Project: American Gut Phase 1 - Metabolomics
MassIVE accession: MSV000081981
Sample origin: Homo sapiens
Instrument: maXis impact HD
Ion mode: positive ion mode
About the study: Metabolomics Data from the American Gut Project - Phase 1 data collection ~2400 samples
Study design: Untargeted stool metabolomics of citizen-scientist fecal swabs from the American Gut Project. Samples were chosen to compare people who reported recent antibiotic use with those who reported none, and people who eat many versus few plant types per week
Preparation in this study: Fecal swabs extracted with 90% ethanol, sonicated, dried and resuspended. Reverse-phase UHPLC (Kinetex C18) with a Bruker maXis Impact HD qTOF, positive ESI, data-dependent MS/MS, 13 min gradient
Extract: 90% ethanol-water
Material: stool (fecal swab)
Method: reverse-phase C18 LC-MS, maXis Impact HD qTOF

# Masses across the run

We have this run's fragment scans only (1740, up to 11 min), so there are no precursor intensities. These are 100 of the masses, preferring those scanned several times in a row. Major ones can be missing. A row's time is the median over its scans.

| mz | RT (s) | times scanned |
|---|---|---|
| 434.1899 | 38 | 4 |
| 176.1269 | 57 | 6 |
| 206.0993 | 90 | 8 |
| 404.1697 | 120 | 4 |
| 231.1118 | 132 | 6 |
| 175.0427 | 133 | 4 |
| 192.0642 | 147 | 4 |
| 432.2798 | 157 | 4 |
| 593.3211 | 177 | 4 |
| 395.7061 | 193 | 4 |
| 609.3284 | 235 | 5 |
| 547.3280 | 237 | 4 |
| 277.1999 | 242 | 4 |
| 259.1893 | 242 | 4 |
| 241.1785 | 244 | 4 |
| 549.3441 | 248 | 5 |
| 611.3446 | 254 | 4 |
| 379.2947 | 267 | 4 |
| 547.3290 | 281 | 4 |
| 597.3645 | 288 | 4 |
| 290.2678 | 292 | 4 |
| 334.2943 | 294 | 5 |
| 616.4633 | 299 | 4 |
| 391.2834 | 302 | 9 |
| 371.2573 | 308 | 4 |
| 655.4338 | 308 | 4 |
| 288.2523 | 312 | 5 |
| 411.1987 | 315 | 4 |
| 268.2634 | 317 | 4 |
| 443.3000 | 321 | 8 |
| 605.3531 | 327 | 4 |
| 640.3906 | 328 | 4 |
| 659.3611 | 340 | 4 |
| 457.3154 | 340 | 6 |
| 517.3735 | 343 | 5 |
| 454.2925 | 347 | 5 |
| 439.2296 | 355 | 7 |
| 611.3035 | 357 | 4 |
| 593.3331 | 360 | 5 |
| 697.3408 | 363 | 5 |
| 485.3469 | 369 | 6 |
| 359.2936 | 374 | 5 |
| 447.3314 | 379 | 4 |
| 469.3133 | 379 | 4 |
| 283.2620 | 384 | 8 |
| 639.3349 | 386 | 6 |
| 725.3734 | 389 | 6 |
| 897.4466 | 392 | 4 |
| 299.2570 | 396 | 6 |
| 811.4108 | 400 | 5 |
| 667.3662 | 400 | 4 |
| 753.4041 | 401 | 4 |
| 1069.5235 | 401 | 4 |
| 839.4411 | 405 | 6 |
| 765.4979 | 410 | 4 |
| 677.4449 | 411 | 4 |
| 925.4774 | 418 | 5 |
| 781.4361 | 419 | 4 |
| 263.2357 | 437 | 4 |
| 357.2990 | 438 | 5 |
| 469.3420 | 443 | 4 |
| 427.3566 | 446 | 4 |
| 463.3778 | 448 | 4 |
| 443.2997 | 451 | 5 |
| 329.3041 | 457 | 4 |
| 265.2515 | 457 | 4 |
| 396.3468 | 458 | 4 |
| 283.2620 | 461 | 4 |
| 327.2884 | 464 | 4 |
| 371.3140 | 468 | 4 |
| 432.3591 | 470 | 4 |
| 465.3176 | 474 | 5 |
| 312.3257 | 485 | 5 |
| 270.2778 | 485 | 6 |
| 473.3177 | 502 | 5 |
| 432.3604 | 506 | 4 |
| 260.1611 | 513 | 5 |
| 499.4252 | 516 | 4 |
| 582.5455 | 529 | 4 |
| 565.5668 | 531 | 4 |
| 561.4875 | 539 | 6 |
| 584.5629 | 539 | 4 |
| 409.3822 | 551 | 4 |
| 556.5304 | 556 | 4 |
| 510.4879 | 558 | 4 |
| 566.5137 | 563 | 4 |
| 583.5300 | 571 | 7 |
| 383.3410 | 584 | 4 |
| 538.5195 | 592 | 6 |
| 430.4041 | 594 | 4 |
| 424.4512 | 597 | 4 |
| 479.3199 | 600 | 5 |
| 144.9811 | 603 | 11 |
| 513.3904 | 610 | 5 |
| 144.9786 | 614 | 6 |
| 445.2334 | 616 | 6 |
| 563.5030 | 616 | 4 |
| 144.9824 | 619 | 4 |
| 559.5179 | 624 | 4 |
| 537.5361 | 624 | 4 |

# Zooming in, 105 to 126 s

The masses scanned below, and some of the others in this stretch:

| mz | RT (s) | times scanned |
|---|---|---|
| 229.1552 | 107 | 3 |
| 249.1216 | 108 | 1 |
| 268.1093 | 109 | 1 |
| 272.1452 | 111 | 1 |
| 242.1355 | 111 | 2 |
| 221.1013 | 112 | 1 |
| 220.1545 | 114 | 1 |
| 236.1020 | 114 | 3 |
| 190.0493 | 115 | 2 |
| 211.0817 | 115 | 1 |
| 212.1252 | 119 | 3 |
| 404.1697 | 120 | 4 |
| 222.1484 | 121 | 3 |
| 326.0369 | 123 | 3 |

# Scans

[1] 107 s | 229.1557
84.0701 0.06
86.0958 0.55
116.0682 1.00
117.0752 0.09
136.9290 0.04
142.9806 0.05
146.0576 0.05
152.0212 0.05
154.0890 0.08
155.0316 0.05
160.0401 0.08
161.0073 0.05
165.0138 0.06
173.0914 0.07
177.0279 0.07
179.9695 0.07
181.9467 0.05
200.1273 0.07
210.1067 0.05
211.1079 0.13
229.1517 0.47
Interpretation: Composition C11H21N2O3+; not identified further. This scan alone may not settle the call. Some main peaks are unassigned, so the spectrum may be mixed.

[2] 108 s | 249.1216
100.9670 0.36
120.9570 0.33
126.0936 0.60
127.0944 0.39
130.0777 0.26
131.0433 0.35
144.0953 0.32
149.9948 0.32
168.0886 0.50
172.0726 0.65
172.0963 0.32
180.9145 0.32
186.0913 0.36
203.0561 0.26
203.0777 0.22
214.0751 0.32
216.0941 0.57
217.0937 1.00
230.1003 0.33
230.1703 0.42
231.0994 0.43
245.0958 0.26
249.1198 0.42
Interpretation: Ion formula probably C13H17N2O3+. This scan alone may not settle the call.

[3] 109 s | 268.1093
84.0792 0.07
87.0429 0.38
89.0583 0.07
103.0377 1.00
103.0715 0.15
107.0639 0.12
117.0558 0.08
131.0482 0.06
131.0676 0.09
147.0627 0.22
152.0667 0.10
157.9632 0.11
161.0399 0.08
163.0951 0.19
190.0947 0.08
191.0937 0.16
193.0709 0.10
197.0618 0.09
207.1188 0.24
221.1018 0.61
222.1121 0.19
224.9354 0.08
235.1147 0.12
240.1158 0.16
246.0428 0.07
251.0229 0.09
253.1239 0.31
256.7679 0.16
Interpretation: Low-mass fragments fit 89.0583 C4H9O2+, 87.0429 C4H7O2+, 84.0792 C5H10N+.

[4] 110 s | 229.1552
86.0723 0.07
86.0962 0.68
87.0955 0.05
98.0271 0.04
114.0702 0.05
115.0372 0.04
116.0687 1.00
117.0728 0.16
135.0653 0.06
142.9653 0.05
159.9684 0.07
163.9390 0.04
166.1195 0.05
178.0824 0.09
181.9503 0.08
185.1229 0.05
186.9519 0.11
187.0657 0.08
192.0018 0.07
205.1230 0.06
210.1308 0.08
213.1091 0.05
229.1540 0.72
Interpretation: Ion C11H21N2O3+, likely [M+H]+ of C11H20N2O3; structure open. (p = 0.92). Class: Carboxylic acids and derivatives. This scan alone may not settle the call.
Possible structures for C11H20N2O3 [M+H]+ (probability): H-Ile-Pro-OH, CCC(C)C(N)C(=O)N1CCCC1C(=O)O: 0.09; Leucylproline, CC(C)CC(N)C(=O)N1CCCC1C(=O)O: 0.07; something else: 0.84
Peaks: m/z 229.1540 precursor; m/z 116.0687 C5H10NO2+ (C6H11NO lost); m/z 86.0962 C5H12N+ (C6H9NO3 lost)

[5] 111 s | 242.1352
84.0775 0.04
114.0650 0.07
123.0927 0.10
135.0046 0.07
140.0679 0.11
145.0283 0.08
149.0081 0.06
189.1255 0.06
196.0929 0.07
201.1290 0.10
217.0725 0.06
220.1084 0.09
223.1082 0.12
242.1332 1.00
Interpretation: Ion formula probably C10H21NNaO4+. This ion alone may not settle the call.

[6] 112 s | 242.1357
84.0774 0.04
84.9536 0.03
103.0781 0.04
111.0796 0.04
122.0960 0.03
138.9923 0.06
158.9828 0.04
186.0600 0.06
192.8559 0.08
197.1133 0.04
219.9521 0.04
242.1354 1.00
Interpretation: Ion formula probably C10H21NNaO4+. This ion alone may not settle the call.

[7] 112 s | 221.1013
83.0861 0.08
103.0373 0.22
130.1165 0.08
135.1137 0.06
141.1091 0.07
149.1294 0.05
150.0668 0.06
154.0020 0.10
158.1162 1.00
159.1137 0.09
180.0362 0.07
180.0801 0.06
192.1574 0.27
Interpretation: Low-mass fragments fit 103.0373 C4H7O3+, 83.0861 C6H11+.

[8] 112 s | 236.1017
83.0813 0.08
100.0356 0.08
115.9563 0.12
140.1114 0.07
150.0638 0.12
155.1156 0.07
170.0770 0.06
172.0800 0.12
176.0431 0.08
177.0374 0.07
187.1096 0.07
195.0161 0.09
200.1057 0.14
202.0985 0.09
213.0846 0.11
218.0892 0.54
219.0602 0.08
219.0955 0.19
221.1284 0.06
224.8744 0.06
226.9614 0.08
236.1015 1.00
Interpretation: Composition C11H14N3O3+; not identified further. This scan alone may not settle the call.

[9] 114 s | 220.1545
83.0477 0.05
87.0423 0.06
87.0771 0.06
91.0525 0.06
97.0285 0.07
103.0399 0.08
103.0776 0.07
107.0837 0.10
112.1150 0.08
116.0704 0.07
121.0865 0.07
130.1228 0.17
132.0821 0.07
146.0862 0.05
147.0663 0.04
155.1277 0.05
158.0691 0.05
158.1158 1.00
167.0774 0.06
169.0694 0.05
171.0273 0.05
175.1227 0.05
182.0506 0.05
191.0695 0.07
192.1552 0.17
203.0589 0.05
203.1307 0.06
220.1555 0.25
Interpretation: Ion C10H22NO4+, likely [M+H]+ of C10H21NO4; structure open. (p = 0.81).
Peaks: m/z 158.1158 C8H16NO2+ (C2H6O2 lost); m/z 130.1228 C7H16NO+ (C3H6O3 lost); m/z 116.0704 C5H10NO2+ (C5H12O2 lost); m/z 107.0837 C8H11+; m/z 97.0285 C5H5O2+; m/z 91.0525 C7H7+; m/z 87.0423 C4H7O2+ (C6H15NO2 lost); m/z 83.0477 C5H7O+

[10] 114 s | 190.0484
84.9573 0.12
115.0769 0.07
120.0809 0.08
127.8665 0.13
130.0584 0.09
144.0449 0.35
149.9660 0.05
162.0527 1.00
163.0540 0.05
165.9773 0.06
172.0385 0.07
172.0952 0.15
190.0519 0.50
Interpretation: Mass differences fit CO to 162.0527.

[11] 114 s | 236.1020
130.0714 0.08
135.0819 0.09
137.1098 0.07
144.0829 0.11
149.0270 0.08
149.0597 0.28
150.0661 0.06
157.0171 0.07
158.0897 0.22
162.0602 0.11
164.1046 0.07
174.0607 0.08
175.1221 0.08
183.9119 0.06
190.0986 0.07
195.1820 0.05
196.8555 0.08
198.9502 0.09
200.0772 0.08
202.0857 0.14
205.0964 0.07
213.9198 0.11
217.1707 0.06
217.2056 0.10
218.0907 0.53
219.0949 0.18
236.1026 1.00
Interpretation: Ion formula probably C11H14N3O3+.

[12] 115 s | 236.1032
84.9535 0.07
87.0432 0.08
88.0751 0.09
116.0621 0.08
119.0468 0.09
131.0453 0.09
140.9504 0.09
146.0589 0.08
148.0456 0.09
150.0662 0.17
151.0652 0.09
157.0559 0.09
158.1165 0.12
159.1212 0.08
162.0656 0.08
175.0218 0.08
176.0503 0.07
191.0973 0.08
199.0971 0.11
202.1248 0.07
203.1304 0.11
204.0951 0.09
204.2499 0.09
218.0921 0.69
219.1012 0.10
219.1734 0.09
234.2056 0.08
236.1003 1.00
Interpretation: Ion formula probably C11H14N3O3+. This scan alone may not settle the call.

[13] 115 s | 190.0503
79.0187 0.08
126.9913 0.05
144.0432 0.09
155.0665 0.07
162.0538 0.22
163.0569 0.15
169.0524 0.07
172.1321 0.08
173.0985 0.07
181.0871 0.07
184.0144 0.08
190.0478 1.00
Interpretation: Ion C10H8NO3+, likely [M+H]+ of C10H7NO3; structure open.

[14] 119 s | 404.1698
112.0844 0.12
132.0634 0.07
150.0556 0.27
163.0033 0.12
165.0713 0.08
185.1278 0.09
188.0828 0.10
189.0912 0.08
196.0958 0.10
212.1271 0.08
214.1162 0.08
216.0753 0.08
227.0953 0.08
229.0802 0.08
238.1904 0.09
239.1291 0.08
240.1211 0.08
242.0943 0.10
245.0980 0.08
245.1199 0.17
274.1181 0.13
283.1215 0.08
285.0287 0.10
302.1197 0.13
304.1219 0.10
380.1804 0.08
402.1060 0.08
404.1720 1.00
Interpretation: Low-mass fragments fit 132.0634 C5H10NO3+.

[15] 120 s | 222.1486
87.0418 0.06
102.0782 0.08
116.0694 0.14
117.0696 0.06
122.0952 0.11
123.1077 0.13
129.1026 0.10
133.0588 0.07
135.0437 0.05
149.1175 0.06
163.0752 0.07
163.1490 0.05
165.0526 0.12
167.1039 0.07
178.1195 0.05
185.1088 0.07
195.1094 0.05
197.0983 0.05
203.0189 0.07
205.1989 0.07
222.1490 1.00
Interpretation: Ion formula probably C13H20NO2+. This scan alone may not settle the call.

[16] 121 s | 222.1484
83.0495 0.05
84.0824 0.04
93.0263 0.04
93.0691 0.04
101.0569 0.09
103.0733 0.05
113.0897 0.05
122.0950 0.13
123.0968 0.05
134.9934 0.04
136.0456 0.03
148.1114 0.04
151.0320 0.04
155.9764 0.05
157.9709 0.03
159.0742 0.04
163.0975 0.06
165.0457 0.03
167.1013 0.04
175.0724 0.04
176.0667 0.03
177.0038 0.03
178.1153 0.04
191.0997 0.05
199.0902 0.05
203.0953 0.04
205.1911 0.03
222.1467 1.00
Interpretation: Ion formula probably C13H20NO2+.

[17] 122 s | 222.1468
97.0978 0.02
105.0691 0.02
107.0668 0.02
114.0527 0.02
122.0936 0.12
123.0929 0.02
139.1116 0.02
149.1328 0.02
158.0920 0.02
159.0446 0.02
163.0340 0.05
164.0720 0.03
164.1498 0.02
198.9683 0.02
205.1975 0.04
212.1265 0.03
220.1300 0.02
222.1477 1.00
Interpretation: Ion formula probably C13H20NO2+. This scan alone may not settle the call.

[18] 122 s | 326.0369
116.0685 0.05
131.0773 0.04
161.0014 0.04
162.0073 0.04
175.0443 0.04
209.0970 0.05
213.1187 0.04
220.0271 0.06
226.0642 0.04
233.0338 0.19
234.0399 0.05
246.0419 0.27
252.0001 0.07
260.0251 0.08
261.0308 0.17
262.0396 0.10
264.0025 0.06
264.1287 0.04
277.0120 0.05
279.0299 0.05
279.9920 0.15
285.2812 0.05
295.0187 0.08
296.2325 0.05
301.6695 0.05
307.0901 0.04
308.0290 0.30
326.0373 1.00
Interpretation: Ion formula probably C11H12N5O3S2+. (p = 0.74).
Peaks: m/z 326.0373 precursor; m/z 279.9920 C9H6N5O2S2+ (C2H6O lost); m/z 260.0251 C7H10N5O2S2+ (C4H2O lost); m/z 246.0419 C10H8N5OS+ (CH4O2S lost); m/z 226.0642 C9H12N3O2S+ (C2N2OS lost); m/z 220.0271 C8H6N5OS+ (C3H6O2S lost); m/z 161.0014 C4H5N2O3S+ (C7H7N3S lost)

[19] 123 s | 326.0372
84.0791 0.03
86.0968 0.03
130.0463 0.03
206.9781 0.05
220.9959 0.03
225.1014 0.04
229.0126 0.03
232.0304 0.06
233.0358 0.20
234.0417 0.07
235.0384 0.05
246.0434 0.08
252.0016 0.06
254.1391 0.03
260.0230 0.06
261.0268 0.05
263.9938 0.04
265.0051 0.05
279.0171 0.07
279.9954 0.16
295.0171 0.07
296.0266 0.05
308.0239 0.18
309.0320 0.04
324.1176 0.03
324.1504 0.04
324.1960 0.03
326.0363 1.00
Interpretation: [M+H]+ of C11H11N5O3S2, probably Urothion, CSc1c(C(O)CO)sc2nc3nc(N)[nH]c(=O)c3nc12. (p = 0.72).
Possible structures for C11H11N5O3S2 [M+H]+ (probability): Urothion, CSc1c(C(O)CO)sc2nc3nc(N)[nH]c(=O)c3nc12: 0.72; something else: 0.28
Peaks: m/z 326.0363 precursor; m/z 308.0239 C11H10N5O2S2+ (H2O lost); m/z 296.0266 C10H10N5O2S2+ (CH2O lost); m/z 246.0434 C10H8N5OS+ (CH4O2S lost)

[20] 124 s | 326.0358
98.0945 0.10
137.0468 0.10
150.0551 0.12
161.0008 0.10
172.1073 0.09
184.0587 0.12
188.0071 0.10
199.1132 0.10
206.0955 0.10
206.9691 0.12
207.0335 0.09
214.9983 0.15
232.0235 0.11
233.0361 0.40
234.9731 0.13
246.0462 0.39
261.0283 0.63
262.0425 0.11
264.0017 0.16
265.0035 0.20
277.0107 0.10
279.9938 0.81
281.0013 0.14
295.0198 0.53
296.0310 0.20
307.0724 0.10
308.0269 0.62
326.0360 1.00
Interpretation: [M+H]+ of C11H11N5O3S2, probably Urothion, CSc1c(C(O)CO)sc2nc3nc(N)[nH]c(=O)c3nc12.

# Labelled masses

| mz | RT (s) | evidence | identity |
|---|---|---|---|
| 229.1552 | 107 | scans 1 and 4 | probably C11H20N2O3 [M+H]+ |
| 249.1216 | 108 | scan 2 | tentatively C13H17N2O3+ |
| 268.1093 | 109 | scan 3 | unassigned |
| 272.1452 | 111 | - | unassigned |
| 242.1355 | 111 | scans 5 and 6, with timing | probably [M+Na]+ of the molecule that gives 220.1545 (C10H21NO4) |
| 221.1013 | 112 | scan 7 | unassigned |
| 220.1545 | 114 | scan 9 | probably C10H21NO4 [M+H]+ |
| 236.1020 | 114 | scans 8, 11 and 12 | probably C11H14N3O3+ |
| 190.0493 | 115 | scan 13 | probably C10H7NO3 [M+H]+ |
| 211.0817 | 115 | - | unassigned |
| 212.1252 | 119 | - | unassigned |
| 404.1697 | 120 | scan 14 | unassigned |
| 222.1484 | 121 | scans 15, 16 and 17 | tentatively C13H20NO2+ |
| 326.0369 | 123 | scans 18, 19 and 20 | likely Urothion, C11H11N5O3S2 [M+H]+ |

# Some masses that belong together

- At 114 s, 2 masses probably come from one molecule, C10H21NO4: 220.1545 [M+H]+ and 242.1355 [M+Na]+.